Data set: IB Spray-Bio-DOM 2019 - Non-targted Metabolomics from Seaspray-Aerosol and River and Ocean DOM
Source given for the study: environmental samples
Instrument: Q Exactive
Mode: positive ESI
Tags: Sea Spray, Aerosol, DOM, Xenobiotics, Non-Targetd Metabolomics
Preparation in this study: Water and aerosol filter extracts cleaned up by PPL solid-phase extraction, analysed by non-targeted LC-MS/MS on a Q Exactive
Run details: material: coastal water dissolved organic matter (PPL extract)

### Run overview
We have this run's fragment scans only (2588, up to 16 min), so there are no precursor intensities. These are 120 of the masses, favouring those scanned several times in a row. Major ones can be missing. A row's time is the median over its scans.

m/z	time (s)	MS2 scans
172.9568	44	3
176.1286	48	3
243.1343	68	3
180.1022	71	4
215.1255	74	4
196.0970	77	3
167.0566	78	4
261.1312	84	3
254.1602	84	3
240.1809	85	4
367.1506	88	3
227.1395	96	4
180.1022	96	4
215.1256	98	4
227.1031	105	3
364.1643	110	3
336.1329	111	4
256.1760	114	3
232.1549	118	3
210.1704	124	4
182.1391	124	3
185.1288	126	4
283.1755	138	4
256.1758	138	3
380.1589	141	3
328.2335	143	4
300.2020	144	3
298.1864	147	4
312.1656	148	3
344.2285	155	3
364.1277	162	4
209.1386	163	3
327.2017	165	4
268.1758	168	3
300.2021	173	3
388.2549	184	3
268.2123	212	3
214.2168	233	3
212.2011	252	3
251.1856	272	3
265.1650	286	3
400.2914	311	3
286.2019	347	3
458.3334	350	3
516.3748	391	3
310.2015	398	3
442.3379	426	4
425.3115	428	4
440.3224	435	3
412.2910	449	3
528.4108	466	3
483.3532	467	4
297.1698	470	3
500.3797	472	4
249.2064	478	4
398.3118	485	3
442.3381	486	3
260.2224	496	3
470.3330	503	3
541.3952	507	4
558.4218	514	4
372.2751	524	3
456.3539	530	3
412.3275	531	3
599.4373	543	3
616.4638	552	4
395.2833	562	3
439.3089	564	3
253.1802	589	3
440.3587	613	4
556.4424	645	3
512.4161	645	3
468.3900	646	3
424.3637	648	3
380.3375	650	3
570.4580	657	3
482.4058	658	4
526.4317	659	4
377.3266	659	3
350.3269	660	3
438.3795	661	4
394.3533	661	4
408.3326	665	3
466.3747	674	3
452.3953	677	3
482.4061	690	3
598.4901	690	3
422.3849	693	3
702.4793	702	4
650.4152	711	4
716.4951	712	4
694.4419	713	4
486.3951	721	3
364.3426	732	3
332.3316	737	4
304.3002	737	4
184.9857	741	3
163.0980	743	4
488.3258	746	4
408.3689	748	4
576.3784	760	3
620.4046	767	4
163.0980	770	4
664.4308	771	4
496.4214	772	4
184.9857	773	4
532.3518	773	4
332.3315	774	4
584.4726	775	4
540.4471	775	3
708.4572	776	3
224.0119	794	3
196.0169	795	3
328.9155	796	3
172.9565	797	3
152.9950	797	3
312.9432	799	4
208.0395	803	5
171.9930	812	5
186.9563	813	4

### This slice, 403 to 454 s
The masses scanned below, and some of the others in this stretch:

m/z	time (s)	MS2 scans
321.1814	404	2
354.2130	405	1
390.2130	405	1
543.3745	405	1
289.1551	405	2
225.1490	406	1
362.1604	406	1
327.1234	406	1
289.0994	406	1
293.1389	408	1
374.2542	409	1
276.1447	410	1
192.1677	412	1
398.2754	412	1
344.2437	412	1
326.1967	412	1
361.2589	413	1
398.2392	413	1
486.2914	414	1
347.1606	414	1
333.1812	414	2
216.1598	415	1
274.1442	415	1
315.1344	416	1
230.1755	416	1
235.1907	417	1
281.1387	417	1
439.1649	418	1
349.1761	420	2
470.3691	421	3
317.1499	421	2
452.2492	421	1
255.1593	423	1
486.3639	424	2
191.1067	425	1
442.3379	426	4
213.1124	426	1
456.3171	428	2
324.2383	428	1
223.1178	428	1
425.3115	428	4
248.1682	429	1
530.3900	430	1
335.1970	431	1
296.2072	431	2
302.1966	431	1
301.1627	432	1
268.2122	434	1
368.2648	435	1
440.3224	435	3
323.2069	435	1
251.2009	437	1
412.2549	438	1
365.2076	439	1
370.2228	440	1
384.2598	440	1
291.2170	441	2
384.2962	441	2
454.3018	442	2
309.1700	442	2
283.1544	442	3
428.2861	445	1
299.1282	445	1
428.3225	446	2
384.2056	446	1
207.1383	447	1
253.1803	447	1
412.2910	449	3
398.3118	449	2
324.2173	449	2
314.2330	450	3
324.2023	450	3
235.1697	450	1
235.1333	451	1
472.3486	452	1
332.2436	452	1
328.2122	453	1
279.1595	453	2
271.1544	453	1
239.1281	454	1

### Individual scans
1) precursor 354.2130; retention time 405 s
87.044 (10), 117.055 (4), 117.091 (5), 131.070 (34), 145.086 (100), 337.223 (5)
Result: Ion C15H32NO8+, likely [M+NH4]+ of C15H28O8; structure open. Confidence 0.83.
Peak formulas, by exact mass: 87.044: C4H7O2+; 117.055: C5H9O3+; 117.091: C6H13O2+; 131.070: C6H11O3+; 145.086: C7H13O3+

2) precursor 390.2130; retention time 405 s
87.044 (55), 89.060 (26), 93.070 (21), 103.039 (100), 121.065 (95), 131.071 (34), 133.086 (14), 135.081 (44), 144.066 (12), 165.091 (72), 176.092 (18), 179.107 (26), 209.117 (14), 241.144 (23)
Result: The ion is C18H32NO8+. Confidence 1.00.
Peak formulas, by exact mass: 87.044: C4H7O2+; 89.060: C4H9O2+; 93.070: C7H9+; 103.039: C4H7O3+; 121.065: C8H9O+; 131.071: C6H11O3+; 133.086: C6H13O3+; 135.081: C9H11O+; 165.091: C10H13O2+; 176.092: C7H14NO4+; 179.107: C11H15O2+; 209.117: C12H17O3+ loss of C6H15NO5; 241.144: C13H21O4+ loss of C5H11NO4

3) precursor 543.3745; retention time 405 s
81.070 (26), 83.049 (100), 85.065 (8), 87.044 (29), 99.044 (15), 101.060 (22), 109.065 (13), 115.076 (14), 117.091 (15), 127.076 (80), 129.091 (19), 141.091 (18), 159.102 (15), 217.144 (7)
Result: Best ion formula, uncertain: C26H55O11+. Confidence 0.76.
Peak formulas, by exact mass: 81.070: C6H9+; 83.049: C5H7O+; 85.065: C5H9O+; 87.044: C4H7O2+; 99.044: C5H7O2+; 101.060: C5H9O2+; 109.065: C7H9O+; 115.076: C6H11O2+; 117.091: C6H13O2+; 127.076: C7H11O2+; 129.091: C7H13O2+; 141.091: C8H13O2+; 159.102: C8H15O3+; 217.144: C11H21O4+

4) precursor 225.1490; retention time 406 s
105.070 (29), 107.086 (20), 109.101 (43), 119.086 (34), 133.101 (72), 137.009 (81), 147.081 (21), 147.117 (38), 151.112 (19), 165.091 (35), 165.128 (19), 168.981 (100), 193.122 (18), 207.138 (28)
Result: Ion C13H21O3+, likely [M+H]+ of C13H20O3; structure open. Confidence 0.87.
Peak formulas, by exact mass: 105.070: C8H9+ loss of C5H12O3; 107.086: C8H11+ loss of C5H10O3; 109.101: C8H13+ loss of C5H8O3; 119.086: C9H11+ loss of C4H10O3; 133.101: C10H13+ loss of C3H8O3; 147.081: C10H11O+; 147.117: C11H15+ loss of C2H6O3; 151.112: C10H15O+ loss of C3H6O2; 165.091: C10H13O2+ loss of C3H8O; 165.128: C11H17O+ loss of C2H4O2; 193.122: C12H17O2+ loss of CH4O; 207.138: C13H19O2+ loss of H2O

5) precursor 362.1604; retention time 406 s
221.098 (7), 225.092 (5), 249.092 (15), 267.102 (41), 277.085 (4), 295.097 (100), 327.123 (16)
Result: Ion C19H24NO6+, likely [M+NH4]+ of C19H20O6; structure open. Confidence 0.97.
Peak formulas, by exact mass: 249.092: C17H13O2+; 267.102: C17H15O3+; 295.097: C18H15O4+; 327.123: C19H19O5+ loss of H2O + NH3

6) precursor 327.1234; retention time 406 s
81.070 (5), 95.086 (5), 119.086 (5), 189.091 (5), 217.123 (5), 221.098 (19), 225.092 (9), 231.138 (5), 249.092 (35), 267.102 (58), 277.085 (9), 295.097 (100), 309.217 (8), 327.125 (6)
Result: Appears at about the same time as scan 5, and together they fit one molecule, C19H20O6, as [M+NH4]+ there and [M+H-H2O]+ here. So this ion is probably C19H19O5+.
Peak formulas, by exact mass: 81.070: C6H9+; 95.086: C7H11+; 119.086: C9H11+; 189.091: C12H13O2+ loss of C7H6O3; 225.092: C15H13O2+ loss of C4H6O3; 249.092: C17H13O2+ loss of C2H6O3; 267.102: C17H15O3+ loss of C2H4O2; 295.097: C18H15O4+ loss of CH4O; 327.125: C19H19O5+ precursor

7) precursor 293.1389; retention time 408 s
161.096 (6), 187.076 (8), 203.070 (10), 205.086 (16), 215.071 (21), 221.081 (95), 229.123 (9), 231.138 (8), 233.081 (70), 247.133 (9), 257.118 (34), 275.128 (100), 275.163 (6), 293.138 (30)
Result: Ion C16H21O5+, likely [M+H]+ of C16H20O5; structure open. Confidence 0.80.
Peak formulas, by exact mass: 161.096: C11H13O+ loss of C5H8O4; 187.076: C12H11O2+ loss of C4H10O3; 203.070: C12H11O3+ loss of C4H10O2; 205.086: C12H13O3+ loss of C4H8O2; 215.071: C13H11O3+; 221.081: C12H13O4+ loss of C4H8O; 229.123: C15H17O2+ loss of CH2O2 + H2O; 231.138: C15H19O2+ loss of CH2O3; 233.081: C13H13O4+ loss of C3H8O; 247.133: C15H19O3+ loss of CH2O2; 257.118: C16H17O3+ loss of 2 H2O; 275.128: C16H19O4+ loss of H2O; 293.138: C16H21O5+ precursor

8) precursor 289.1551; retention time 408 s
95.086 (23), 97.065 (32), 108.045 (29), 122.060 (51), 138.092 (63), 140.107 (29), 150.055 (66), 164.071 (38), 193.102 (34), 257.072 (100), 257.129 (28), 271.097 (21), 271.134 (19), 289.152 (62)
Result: Losses from the precursor: CH4O to 257.129. Small ions: 140.107 C8H14NO+, 138.092 C8H12NO+, 122.060 C7H8NO+, 108.045 C6H6NO+, 97.065 C6H9O+, 95.086 C7H11+.

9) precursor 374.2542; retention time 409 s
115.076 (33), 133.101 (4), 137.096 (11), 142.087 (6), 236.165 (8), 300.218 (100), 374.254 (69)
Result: Ion C19H36NO6+, likely [M+H]+ of C19H35NO6; structure open. Confidence 0.73.
Peak formulas, by exact mass: 115.076: C6H11O2+; 133.101: C10H13+; 137.096: C9H13O+; 142.087: C7H12NO2+; 300.218: C16H30NO4+ loss of C3H6O2; 374.254: C19H36NO6+ precursor

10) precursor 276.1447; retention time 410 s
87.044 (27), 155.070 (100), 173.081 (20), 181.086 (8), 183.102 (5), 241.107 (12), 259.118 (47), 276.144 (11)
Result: The ion is C12H22NO6+. Confidence 1.00.
Peak formulas, by exact mass: 87.044: C4H7O2+ loss of C8H15NO4; 155.070: C8H11O3+ loss of C4H11NO3; 173.081: C8H13O4+ loss of C4H9NO2; 181.086: C10H13O3+; 183.102: C10H15O3+ loss of C2H7NO3; 241.107: C12H17O5+ loss of H2O + NH3; 259.118: C12H19O6+ loss of NH3; 276.144: C12H22NO6+ precursor

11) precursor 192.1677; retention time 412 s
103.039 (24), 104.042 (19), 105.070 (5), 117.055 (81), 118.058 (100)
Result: Best ion formula, uncertain: C10H23O3+. The selected precursor is its M+1 isotope peak.

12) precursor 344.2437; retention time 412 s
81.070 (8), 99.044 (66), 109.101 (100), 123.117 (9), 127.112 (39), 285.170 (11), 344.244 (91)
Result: The ion is C18H34NO5+. Confidence 0.98.
Peak formulas, by exact mass: 81.070: C6H9+; 99.044: C5H7O2+; 109.101: C8H13+; 123.117: C9H15+; 127.112: C8H15O+; 285.170: C15H25O5+ loss of C3H9N; 344.244: C18H34NO5+ precursor

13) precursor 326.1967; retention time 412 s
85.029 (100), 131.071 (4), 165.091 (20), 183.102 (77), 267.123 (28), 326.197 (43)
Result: Level 3: CAR 10:3;O | C17H27NO5 | [M+H]+. Only the carbons, unsaturation and extra oxygens of the chain are known.
Peak formulas, by exact mass: 85.029: C4H5O2+; 131.071: C6H11O3+ loss of C11H17NO2; 165.091: C10H13O2+ loss of C7H15NO3; 183.102: C10H15O3+ loss of C7H13NO2; 267.123: C14H19O5+ loss of C3H9N; 326.197: C17H28NO5+ precursor

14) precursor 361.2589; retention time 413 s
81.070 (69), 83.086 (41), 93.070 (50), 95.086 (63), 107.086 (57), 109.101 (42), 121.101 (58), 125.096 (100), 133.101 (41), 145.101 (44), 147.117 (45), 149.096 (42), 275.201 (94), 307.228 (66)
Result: Ion C19H37O6+, likely [M+H]+ of C19H36O6; structure open. Confidence 0.98. Class: Fatty Acyls.
Peak formulas, by exact mass: 81.070: C6H9+; 83.086: C6H11+; 93.070: C7H9+; 95.086: C7H11+; 107.086: C8H11+; 109.101: C8H13+; 121.101: C9H13+; 125.096: C8H13O+; 133.101: C10H13+; 145.101: C11H13+; 147.117: C11H15+; 149.096: C10H13O+; 275.201: C18H27O2+; 307.228: C19H31O3+ loss of 3 H2O

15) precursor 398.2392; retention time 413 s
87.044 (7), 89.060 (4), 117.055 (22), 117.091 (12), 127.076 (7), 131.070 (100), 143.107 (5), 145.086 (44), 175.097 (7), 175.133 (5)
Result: Ion C17H36NO9+, likely [M+NH4]+ of C17H32O9; structure open. Confidence 0.94. Class: Carboxylic acids and derivatives.
Peak formulas, by exact mass: 87.044: C4H7O2+; 89.060: C4H9O2+; 117.055: C5H9O3+; 117.091: C6H13O2+; 127.076: C7H11O2+; 131.070: C6H11O3+; 143.107: C8H15O2+; 145.086: C7H13O3+; 175.097: C8H15O4+; 175.133: C9H19O3+

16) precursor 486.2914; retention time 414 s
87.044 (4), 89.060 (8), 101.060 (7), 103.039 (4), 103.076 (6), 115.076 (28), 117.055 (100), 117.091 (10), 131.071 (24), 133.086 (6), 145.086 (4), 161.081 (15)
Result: Ion C21H44NO11+, likely [M+NH4]+ of C21H40O11; structure open. Confidence 0.91. Class: Carboxylic acids and derivatives.
Peak formulas, by exact mass: 87.044: C4H7O2+; 89.060: C4H9O2+; 101.060: C5H9O2+; 103.039: C4H7O3+; 103.076: C5H11O2+; 115.076: C6H11O2+; 117.055: C5H9O3+; 117.091: C6H13O2+; 131.071: C6H11O3+; 133.086: C6H13O3+; 145.086: C7H13O3+; 161.081: C7H13O4+
Chance of each structure: C=COCCOCCOCCOCCOCCOCCOCCOCCOCC(=O)OC as [M+NH4]+ (0.50); COC(=O)COCCOCCOCCOCCOCCOCCOCCOCCOCCN as [M+H]+ (0.05); none of these (0.45)

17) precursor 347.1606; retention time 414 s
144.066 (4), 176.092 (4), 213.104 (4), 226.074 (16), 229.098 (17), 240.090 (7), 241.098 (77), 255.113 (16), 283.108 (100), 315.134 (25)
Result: Ion C18H23N2O5+, likely [M+H]+ of C18H22N2O5; structure open. Confidence 0.96.
Peak formulas, by exact mass: 144.066: C6H10NO3+; 176.092: C7H14NO4+ loss of C11H9NO; 213.104: C13H13N2O+ loss of C5H10O4; 226.074: C13H10N2O2+•; 229.098: C13H13N2O2+ loss of C5H10O3; 241.098: C14H13N2O2+ loss of C4H10O3; 255.113: C15H15N2O2+ loss of C3H8O3; 283.108: C16H15N2O3+; 315.134: C17H19N2O4+ loss of CH4O

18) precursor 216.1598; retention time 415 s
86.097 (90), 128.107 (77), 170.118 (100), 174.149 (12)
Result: C11H21NO3, seen as [M+H]+; assigned to Ethyl 3-(N-butylacetamido)propionate, CCCCN(CCC(=O)OCC)C(C)=O. Confidence 0.96. Class: Carboxylic acids and derivatives.
Peak formulas, by exact mass: 86.097: C5H12N+ loss of C6H10O3; 128.107: C7H14NO+ from *CN(CCCC)C(C)=O; 170.118: C9H16NO2+ loss of C2H6O; 174.149: C9H20NO2+ loss of C2H2O
Chance of each structure for C11H21NO3 [M+H]+: Ethyl 3-(N-butylacetamido)propionate, CCCCN(CCC(=O)OCC)C(C)=O (0.96); none of these (0.04)

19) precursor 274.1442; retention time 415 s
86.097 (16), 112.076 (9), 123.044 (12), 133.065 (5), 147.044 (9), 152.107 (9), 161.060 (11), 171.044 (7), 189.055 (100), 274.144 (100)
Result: [M+H]+ of C16H19NO3; a weak lead is O=C(C=CC=Cc1ccc(O)c(O)c1)N1CCCCC1 or something close to it. Confidence 0.51.
Peak formulas, by exact mass: 86.097: C5H12N+ loss of C11H8O3; 112.076: C6H10NO+ loss of C10H10O2; 123.044: C7H7O2+ loss of C9H13NO; 133.065: C9H9O+ loss of C7H11NO2; 147.044: C9H7O2+ loss of C7H13NO; 152.107: C9H14NO+ loss of C7H6O2; 161.060: C10H9O2+ loss of C6H11NO; 171.044: C11H7O2+ loss of C5H13NO; 189.055: C11H9O3+ loss of C5H11N; 274.144: C16H20NO3+ precursor
Chance of each structure for C16H19NO3 [M+H]+: O=C(C=CC=Cc1ccc(O)c(O)c1)N1CCCCC1 (0.40); O=C(C=CC=Cc1cccc(O)c1O)N1CCCCC1 (in silico) (0.03); none of these (0.57)

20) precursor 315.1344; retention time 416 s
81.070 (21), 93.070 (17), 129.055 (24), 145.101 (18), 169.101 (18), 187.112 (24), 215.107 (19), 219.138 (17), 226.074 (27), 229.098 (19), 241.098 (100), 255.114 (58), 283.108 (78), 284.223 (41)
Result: Best ion formula, uncertain: C17H19N2O4+. Confidence 0.60.
Peak formulas, by exact mass: 81.070: C6H9+; 93.070: C7H9+; 129.055: C6H9O3+ loss of C11H10N2O; 145.101: C11H13+ loss of C6H6N2O4; 169.101: C13H13+ loss of C4H6N2O4; 187.112: C13H15O+ loss of C4H4N2O3; 215.107: C14H15O2+ loss of C3H4N2O2; 219.138: C14H19O2+ loss of C3N2O2; 226.074: C13H10N2O2+•; 229.098: C13H13N2O2+ loss of C4H6O2; 241.098: C14H13N2O2+ loss of C3H6O2; 255.114: C15H15N2O2+ loss of C2H4O2; 283.108: C16H15N2O3+ loss of CH4O

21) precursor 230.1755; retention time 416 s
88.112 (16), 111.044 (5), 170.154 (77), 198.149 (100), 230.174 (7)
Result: Ion C12H24NO3+, likely [M+H]+ of C12H23NO3; structure open. Confidence 1.00. Class: Fatty Acyls.
Peak formulas, by exact mass: 88.112: C5H14N+ loss of C7H10O3; 111.044: C6H7O2+; 170.154: C10H20NO+ loss of C2H4O2; 198.149: C11H20NO2+ loss of CH4O; 230.174: C12H24NO3+ precursor

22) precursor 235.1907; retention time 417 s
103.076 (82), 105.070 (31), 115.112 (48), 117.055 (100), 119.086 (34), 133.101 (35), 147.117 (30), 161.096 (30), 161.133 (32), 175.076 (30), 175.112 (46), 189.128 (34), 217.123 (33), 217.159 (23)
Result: Ion C12H27O4+, likely [M+H]+ of C12H26O4; structure open. Confidence 0.84.
Peak formulas, by exact mass: 103.076: C5H11O2+ loss of C7H16O2; 105.070: C8H9+; 115.112: C7H15O+ loss of C5H12O3; 117.055: C5H9O3+; 119.086: C9H11+; 133.101: C10H13+; 147.117: C11H15+

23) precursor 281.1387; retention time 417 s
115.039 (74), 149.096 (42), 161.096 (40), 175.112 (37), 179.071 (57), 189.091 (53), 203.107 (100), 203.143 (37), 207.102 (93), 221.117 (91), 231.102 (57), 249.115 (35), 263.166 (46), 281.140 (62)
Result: The ion is C15H21O5+. Confidence 0.99.
Peak formulas, by exact mass: 115.039: C5H7O3+ loss of C10H14O2; 149.096: C10H13O+ loss of C5H8O4; 161.096: C11H13O+ loss of C4H8O4; 175.112: C12H15O+ loss of C3H6O4; 179.071: C10H11O3+ loss of C5H10O2; 189.091: C12H13O2+ loss of C3H8O3; 203.107: C13H15O2+ loss of C2H6O3; 203.143: C14H19O+ loss of CH2O4; 207.102: C12H15O3+ loss of C3H6O2; 221.117: C13H17O3+ loss of C2H4O2; 231.102: C14H15O3+; 281.140: C15H21O5+ precursor

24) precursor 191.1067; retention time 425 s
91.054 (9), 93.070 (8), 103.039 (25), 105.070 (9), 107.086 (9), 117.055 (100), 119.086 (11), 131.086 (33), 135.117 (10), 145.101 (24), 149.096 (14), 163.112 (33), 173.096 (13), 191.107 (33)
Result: The ion is C12H15O2+. Confidence 1.00.
Peak formulas, by exact mass: 91.054: C7H7+ loss of C5H8O2; 93.070: C7H9+ loss of C5H6O2; 105.070: C8H9+ loss of C4H6O2; 107.086: C8H11+ loss of C4H4O2; 119.086: C9H11+ loss of C3H4O2; 131.086: C10H11+ loss of C2H4O2; 135.117: C10H15+ loss of C2O2; 145.101: C11H13+ loss of CH2O2; 149.096: C10H13O+ loss of C2H2O; 163.112: C11H15O+ loss of CO; 173.096: C12H13O+ loss of H2O; 191.107: C12H15O2+ precursor

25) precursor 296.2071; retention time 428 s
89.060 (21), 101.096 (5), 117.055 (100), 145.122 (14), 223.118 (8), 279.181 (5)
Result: Tentatively methyl 2-[2-[2-(2-butoxyethoxy)ethoxy]ethoxy]acetate, CCCCOCCOCCOCCOCC(=O)OC (C13H26O6, [M+NH4]+). Confidence 0.66.
Peak formulas, by exact mass: 89.060: C4H9O2+; 101.096: C6H13O+ loss of C7H17NO5; 117.055: C5H9O3+; 145.122: C8H17O2+ loss of C5H13NO4; 223.118: C9H19O6+ loss of C4H11N; 279.181: C13H27O6+ loss of NH3
Chance of each structure for C13H26O6 [M+NH4]+: methyl 2-[2-[2-(2-butoxyethoxy)ethoxy]ethoxy]acetate, CCCCOCCOCCOCCOCC(=O)OC (0.66); none of these (0.34)

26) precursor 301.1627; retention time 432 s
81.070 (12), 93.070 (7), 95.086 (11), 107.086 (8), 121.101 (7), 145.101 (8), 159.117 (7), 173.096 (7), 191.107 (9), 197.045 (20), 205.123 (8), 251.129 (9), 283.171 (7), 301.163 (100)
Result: Elutes with scan 25, and the two masses fit one molecule, C13H26O6, as [M+NH4]+ there and [M+Na]+ here. Without that clue: Small ions: 159.117 C12H15+, 145.101 C11H13+, 121.101 C9H13+, 107.086 C8H11+, 95.086 C7H11+, 93.070 C7H9+, 81.070 C6H9+.

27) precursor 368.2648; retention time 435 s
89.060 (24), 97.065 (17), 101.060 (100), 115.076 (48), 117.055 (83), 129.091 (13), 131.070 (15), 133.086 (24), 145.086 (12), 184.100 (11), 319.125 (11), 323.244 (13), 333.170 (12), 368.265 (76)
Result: Ion C17H38NO7+, likely [M+NH4]+ of C17H34O7; structure open. Confidence 0.78.
Peak formulas, by exact mass: 89.060: C4H9O2+; 97.065: C6H9O+; 101.060: C5H9O2+; 115.076: C6H11O2+; 117.055: C5H9O3+; 129.091: C7H13O2+; 131.070: C6H11O3+; 133.086: C6H13O3+; 145.086: C7H13O3+; 323.244: C16H35O6+ loss of CH3NO; 368.265: C17H38NO7+ precursor

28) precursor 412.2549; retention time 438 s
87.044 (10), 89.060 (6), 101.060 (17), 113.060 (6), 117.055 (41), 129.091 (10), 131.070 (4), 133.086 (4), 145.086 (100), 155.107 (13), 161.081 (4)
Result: Best ion formula, uncertain: C18H38NO9+. Confidence 0.59.
Peak formulas, by exact mass: 87.044: C4H7O2+; 89.060: C4H9O2+; 101.060: C5H9O2+; 113.060: C6H9O2+; 117.055: C5H9O3+; 129.091: C7H13O2+; 131.070: C6H11O3+; 133.086: C6H13O3+; 145.086: C7H13O3+; 155.107: C9H15O2+; 161.081: C7H13O4+

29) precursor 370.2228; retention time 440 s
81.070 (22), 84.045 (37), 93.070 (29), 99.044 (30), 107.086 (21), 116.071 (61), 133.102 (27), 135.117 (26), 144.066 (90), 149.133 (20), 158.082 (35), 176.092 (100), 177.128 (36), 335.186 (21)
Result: Ion C19H32NO6+, likely [M+H]+ of C19H31NO6; structure open. Confidence 0.83.
Peak formulas, by exact mass: 81.070: C6H9+; 84.045: C4H6NO+; 93.070: C7H9+; 99.044: C5H7O2+; 107.086: C8H11+; 116.071: C5H10NO2+; 133.102: C10H13+; 135.117: C10H15+; 144.066: C6H10NO3+; 149.133: C11H17+; 158.082: C7H12NO3+; 176.092: C7H14NO4+ loss of C12H18O2; 177.128: C12H17O+ loss of C7H15NO5; 335.186: C19H27O5+ loss of H2O + NH3
Chance of each structure for C19H31NO6 [M+H]+: CCC=CCC1C(O)CCC1CC(=O)NC(CCC(=O)OC)C(=O)OC (in silico) (0.12); none of these (0.88)

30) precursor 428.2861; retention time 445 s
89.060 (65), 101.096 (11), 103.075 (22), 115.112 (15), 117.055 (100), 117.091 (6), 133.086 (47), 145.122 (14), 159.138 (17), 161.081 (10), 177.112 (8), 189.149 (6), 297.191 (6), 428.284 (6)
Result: Tentatively CCCCOCCOCCOCCOCCOCCOCCOCC(=O)OC (C19H38O9, [M+NH4]+). Confidence 0.52.
Peak formulas, by exact mass: 89.060: C4H9O2+; 101.096: C6H13O+; 103.075: C5H11O2+; 115.112: C7H15O+; 117.055: C5H9O3+; 117.091: C6H13O2+; 133.086: C6H13O3+; 145.122: C8H17O2+; 159.138: C9H19O2+; 161.081: C7H13O4+; 177.112: C8H17O4+; 189.149: C10H21O3+; 297.191: C13H29O7+ loss of C6H13NO2; 428.284: C19H42NO9+ precursor
Chance of each structure for C19H38O9 [M+NH4]+: CCCCOCCOCCOCCOCCOCCOCCOCC(=O)OC (0.52); CCCCOCCOCCOCCOCCOCCOCCOCCC(=O)O (0.10); none of these (0.38)

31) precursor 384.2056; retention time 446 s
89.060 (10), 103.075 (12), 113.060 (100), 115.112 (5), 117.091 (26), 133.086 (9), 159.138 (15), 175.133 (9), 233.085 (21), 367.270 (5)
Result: Small ions: 159.138 C9H19O2+, 133.086 C6H13O3+, 117.091 C6H13O2+, 115.112 C7H15O+, 113.060 C6H9O2+, 103.075 C5H11O2+, 89.060 C4H9O2+. Candidate ion formulas, none certain: C16H34NO7S+ 0.45; C19H31ClN3O3+ 0.23.

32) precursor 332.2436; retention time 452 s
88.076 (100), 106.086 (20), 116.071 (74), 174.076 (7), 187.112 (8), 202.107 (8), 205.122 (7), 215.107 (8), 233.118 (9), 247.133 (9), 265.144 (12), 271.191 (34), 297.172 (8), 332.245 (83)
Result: Ion C17H34NO5+, likely [M+H]+ of C17H33NO5; structure open. Confidence 0.86.
Peak formulas, by exact mass: 88.076: C4H10NO+; 106.086: C4H12NO2+; 116.071: C5H10NO2+; 174.076: C7H12NO4+ loss of C10H22O; 202.107: C9H16NO4+ loss of C8H18O; 271.191: C15H27O4+ loss of C2H7NO; 332.245: C17H34NO5+ precursor

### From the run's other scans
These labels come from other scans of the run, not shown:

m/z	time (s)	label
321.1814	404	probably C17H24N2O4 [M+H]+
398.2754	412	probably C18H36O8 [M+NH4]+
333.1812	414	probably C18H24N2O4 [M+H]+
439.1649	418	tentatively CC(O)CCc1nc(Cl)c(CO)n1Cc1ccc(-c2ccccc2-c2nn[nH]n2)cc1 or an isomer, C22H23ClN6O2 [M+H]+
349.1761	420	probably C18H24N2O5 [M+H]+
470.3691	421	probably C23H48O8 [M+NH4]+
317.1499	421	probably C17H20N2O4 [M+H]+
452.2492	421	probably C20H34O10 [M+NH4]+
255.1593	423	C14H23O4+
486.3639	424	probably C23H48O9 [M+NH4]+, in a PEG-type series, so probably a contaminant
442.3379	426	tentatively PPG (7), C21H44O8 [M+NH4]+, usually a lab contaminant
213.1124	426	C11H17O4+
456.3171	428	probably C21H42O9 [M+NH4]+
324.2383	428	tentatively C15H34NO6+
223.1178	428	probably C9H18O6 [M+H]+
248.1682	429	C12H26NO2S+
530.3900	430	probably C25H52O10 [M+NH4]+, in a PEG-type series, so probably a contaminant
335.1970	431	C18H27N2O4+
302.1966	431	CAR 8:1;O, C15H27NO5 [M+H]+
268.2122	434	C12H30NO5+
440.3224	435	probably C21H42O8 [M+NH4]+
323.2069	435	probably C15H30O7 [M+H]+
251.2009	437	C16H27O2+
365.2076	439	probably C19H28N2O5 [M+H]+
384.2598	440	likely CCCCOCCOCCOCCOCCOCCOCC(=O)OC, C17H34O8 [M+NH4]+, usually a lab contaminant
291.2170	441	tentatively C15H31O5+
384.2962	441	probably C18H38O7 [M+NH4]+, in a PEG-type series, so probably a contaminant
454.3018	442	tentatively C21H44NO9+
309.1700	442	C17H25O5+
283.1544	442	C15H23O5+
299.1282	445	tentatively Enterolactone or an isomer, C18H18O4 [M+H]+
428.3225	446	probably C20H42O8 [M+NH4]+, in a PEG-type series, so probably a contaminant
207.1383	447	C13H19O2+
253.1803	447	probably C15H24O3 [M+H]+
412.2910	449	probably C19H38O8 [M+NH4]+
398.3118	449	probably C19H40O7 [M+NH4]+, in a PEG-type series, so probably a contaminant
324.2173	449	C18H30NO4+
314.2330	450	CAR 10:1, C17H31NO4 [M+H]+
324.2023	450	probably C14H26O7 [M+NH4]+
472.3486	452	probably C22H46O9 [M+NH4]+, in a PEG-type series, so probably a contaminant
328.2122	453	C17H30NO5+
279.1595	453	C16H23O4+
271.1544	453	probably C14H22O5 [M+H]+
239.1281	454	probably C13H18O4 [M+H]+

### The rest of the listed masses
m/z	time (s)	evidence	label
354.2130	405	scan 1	probably C15H28O8 [M+NH4]+, in a PEG-type series, so probably a contaminant
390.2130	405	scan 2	C18H32NO8+
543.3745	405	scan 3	tentatively C26H55O11+
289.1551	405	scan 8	unknown
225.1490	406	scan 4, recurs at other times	probably C13H20O3 [M+H]+ (perhaps background, or a peak's tail)
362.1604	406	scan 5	probably C19H20O6 [M+NH4]+
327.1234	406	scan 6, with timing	probably [M+H-H2O]+ of the molecule that gives 362.1604 (C19H20O6)
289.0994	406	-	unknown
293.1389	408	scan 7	probably C16H20O5 [M+H]+
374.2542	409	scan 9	probably C19H35NO6 [M+H]+
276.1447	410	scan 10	C12H22NO6+
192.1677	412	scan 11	perhaps an isotope peak of C10H23O3+
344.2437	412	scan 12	C18H34NO5+
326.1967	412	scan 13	CAR 10:3;O, C17H27NO5 [M+H]+
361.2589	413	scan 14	probably C19H36O6 [M+H]+
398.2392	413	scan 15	probably C17H32O9 [M+NH4]+, in a PEG-type series, so probably a contaminant
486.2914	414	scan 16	probably C21H40O11 [M+NH4]+, in a PEG-type series, so probably a contaminant
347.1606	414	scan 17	probably C18H22N2O5 [M+H]+
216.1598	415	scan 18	Ethyl 3-(N-butylacetamido)propionate, C11H21NO3 [M+H]+
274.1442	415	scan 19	tentatively O=C(C=CC=Cc1ccc(O)c(O)c1)N1CCCCC1 or an isomer, C16H19NO3 [M+H]+
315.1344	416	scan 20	tentatively C17H19N2O4+
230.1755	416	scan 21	probably C12H23NO3 [M+H]+
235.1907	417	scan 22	probably C12H26O4 [M+H]+
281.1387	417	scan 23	C15H21O5+
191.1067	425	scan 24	C12H15O2+
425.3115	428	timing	probably [M+H]+ of the molecule that gives 442.3379 (tentatively PPG (7)), usually a lab contaminant
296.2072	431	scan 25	tentatively methyl 2-[2-[2-(2-butoxyethoxy)ethoxy]ethoxy]acetate, C13H26O6 [M+NH4]+, usually a lab contaminant
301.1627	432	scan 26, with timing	probably [M+Na]+ of the molecule that gives 296.2072 (C13H26O6), usually a lab contaminant
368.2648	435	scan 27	probably C17H34O7 [M+NH4]+
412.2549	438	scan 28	tentatively C18H38NO9+
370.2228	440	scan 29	probably C19H31NO6 [M+H]+
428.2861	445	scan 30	tentatively CCCCOCCOCCOCCOCCOCCOCCOCC(=O)OC, C19H38O9 [M+NH4]+, usually a lab contaminant
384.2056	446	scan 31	unknown
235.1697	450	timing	probably [M+H-H2O]+ of the molecule that gives 253.1803 (C15H24O3)
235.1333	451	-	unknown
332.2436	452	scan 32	probably C17H33NO5 [M+H]+

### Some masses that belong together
- At 406 s, 2 masses probably come from one molecule, C19H20O6: 362.1604 [M+NH4]+ and 327.1234 [M+H-H2O]+.
- At 426 s, 2 masses probably come from one molecule, tentatively PPG (7) (C21H44O8), usually a lab contaminant: 442.3379 [M+NH4]+ and 425.3115 [M+H]+.
- At 431 s, 2 masses probably come from one molecule, tentatively methyl 2-[2-[2-(2-butoxyethoxy)ethoxy]ethoxy]acetate (C13H26O6), usually a lab contaminant: 296.2072 [M+NH4]+ and 301.1627 [M+Na]+.
- At 447 s, 2 masses probably come from one molecule, C15H24O3: 253.1803 [M+H]+ and 235.1697 [M+H-H2O]+.